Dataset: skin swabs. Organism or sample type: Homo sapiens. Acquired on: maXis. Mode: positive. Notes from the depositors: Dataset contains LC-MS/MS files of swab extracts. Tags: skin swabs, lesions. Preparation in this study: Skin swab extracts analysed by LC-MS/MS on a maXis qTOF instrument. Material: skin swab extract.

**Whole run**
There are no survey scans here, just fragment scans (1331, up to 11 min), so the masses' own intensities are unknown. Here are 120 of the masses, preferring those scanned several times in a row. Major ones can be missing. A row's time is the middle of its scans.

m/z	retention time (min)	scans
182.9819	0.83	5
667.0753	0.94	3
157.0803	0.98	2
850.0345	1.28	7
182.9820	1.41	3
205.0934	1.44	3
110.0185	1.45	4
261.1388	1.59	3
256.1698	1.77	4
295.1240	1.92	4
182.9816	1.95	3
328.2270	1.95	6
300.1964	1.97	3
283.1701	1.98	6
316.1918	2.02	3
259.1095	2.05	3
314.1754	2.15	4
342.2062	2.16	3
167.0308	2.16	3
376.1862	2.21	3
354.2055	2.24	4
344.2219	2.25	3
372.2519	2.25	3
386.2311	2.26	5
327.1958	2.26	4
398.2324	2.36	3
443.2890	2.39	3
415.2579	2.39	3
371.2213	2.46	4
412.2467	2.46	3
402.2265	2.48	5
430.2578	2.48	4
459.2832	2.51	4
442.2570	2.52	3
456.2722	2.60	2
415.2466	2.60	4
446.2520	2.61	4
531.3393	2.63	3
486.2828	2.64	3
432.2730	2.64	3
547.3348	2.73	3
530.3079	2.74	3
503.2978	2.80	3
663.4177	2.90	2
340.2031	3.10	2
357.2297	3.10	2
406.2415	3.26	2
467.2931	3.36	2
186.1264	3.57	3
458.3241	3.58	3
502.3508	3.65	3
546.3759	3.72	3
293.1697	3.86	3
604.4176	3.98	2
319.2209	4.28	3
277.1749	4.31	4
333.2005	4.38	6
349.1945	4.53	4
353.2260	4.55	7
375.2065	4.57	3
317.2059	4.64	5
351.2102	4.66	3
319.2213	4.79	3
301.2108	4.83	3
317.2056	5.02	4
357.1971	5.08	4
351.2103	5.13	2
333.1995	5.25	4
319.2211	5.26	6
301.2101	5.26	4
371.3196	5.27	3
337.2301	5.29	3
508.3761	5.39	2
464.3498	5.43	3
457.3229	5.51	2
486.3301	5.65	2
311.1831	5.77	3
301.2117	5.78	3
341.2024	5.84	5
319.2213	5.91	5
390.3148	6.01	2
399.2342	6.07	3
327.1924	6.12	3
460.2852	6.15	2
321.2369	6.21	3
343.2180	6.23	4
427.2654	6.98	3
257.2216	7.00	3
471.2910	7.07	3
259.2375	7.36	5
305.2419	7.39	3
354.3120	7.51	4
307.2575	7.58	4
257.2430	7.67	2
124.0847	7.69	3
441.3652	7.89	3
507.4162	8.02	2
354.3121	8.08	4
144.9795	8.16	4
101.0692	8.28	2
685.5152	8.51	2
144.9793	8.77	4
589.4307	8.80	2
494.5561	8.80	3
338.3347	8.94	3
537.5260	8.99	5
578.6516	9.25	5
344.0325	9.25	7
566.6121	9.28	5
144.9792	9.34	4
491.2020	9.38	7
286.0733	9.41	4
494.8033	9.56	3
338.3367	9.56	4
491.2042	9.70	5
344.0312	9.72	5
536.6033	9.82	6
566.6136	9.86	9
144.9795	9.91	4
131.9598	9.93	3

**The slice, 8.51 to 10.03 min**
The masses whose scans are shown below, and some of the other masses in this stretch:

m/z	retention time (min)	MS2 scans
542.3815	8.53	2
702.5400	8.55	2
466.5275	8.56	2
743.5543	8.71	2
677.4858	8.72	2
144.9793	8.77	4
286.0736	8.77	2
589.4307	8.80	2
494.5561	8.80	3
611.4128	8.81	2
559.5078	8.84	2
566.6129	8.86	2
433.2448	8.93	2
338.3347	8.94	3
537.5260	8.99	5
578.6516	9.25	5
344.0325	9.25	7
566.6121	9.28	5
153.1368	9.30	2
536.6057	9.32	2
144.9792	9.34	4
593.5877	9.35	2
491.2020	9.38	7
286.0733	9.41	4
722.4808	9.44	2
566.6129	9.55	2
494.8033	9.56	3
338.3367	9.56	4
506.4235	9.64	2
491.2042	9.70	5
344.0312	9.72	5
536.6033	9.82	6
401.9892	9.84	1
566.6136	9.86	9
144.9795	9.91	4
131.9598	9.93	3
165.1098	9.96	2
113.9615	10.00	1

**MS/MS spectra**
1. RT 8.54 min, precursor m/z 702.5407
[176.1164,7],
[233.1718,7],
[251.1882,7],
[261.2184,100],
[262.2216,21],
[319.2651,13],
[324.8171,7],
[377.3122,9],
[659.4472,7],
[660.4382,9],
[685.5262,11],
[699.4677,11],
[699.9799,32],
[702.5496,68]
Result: A weak lead: PA O-36:3, C39H73O7P, [M+NH4]+. Confidence 0.58.
Peak formulas, by exact mass: 233.1718 = C12H25O4+; 261.2184 = C18H29O+; 319.2651 = C21H35O2+; 702.5496 = C39H77NO7P+ precursor

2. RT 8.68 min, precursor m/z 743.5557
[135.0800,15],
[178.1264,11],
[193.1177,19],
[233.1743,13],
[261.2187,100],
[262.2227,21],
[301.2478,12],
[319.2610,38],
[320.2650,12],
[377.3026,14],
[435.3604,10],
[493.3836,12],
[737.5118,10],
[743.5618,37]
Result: Tentative composition C42H80O8P+. Another ion of the same compound would help confirm this. Confidence 0.66.
Peak formulas, by exact mass: 135.0800 = C9H11O+; 233.1743 = C12H25O4+; 261.2187 = C18H29O+; 319.2610 = C21H35O2+; 377.3026 = C24H41O3+; 435.3604 = C24H52O4P+; 743.5618 = C42H80O8P+ precursor

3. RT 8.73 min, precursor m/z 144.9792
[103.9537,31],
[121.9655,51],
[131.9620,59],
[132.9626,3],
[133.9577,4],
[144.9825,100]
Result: Likely inorganic or metal-containing ion. Confidence 0.80.

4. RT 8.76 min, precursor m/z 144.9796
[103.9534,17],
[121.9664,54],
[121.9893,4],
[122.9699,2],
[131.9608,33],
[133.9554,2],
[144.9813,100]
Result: Likely inorganic or metal-containing ion. Confidence 0.80.

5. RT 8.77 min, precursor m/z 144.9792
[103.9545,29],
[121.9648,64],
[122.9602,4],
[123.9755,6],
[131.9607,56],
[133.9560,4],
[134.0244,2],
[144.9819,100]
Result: Likely inorganic or metal-containing ion. Confidence 0.80.

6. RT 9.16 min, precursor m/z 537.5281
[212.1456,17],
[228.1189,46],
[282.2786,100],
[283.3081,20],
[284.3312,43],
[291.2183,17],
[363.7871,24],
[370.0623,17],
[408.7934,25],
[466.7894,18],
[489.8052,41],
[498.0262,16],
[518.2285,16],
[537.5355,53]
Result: Tentative composition C34H69N2O2+. This scan alone may not settle the call.

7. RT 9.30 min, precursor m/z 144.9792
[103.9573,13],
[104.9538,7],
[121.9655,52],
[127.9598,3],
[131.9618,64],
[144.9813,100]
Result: Likely inorganic or metal-containing ion. Confidence 0.80.

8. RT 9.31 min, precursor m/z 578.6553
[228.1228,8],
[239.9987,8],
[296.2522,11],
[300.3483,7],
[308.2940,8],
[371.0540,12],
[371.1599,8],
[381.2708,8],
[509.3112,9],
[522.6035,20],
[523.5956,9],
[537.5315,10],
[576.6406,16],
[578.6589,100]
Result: Tentative composition C40H84N+. This scan alone may not settle the call.

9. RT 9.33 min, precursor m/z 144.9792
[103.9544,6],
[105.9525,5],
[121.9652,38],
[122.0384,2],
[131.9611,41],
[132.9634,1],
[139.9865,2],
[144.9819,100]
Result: Likely inorganic or metal-containing ion. Confidence 0.80.

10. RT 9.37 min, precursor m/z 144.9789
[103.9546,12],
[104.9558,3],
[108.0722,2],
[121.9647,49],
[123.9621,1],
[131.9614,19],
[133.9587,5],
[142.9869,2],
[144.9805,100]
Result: Likely inorganic or metal-containing ion. Confidence 0.80.

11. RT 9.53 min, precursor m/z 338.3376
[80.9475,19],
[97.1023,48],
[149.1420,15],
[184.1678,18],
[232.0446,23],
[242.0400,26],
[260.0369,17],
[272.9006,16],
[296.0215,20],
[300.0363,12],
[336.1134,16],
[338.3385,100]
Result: Tentative composition C22H44NO+. This scan alone may not settle the call.

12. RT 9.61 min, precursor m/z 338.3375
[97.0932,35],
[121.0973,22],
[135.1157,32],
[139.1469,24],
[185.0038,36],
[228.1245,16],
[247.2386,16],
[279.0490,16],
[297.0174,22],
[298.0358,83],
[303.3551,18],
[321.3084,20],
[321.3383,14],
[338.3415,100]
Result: Tentative composition C22H44NO+. This scan alone may not settle the call. Much of the strong signal is not assigned to this ion.

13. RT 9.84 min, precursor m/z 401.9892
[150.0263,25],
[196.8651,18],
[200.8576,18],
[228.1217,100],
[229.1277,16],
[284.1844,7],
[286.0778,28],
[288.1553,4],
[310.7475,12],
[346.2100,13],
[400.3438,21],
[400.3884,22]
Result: Ranked ion formulas (unconfirmed): C14H16BrF2KNO3+, score 1.00. Top candidate: [M+K]+ of C14H16BrF2NO3. Under C14H16BrF2KNO3+: peaks explained: 228.1217 C12H16F2NO+, 196.8651 CBrFKO3+. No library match.

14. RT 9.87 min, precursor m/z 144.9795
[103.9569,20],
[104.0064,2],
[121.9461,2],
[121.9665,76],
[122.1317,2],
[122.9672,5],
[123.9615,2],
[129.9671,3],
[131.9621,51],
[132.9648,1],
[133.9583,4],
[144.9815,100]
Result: Likely inorganic or metal-containing ion. Confidence 0.80.

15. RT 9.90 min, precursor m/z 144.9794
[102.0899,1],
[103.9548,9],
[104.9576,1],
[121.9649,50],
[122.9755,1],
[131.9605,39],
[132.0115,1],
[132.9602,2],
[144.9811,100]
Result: Likely inorganic or metal-containing ion. Confidence 0.80.

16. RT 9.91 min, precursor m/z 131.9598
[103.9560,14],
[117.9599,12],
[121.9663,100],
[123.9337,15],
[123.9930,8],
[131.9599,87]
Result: Likely inorganic or metal-containing ion. Confidence 0.80.

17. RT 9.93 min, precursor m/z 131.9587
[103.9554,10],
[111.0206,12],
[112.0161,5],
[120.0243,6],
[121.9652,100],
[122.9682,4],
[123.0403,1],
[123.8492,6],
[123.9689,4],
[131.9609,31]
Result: Likely inorganic or metal-containing ion. This scan alone may not settle the call. Confidence 0.74.

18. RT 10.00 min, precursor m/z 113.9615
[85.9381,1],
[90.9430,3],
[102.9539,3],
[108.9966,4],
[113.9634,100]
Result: Likely inorganic or metal-containing ion. This scan alone may not settle the call. Confidence 0.56.

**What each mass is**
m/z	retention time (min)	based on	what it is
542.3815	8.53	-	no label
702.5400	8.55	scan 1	tentatively PA O-36:3, C39H73O7P [M+NH4]+
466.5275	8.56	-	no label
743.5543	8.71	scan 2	tentatively C42H80O8P+
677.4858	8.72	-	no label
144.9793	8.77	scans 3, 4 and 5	probably an inorganic or metal-containing ion
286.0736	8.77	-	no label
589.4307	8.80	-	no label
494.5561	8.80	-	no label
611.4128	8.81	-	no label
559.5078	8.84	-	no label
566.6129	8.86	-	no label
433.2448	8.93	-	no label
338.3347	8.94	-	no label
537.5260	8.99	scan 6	tentatively C34H69N2O2+
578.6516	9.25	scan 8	tentatively C40H84N+
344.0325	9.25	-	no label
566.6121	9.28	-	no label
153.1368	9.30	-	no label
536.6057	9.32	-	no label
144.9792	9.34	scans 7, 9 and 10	probably an inorganic or metal-containing ion
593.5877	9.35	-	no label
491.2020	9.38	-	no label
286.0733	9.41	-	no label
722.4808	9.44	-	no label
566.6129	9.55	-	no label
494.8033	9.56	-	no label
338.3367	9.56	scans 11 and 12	tentatively C22H44NO+
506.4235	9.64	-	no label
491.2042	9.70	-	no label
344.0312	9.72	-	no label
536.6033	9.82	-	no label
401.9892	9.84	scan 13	no label
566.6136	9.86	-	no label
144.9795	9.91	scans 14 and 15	probably an inorganic or metal-containing ion
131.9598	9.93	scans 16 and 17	probably an inorganic or metal-containing ion
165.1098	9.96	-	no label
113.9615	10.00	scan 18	probably an inorganic or metal-containing ion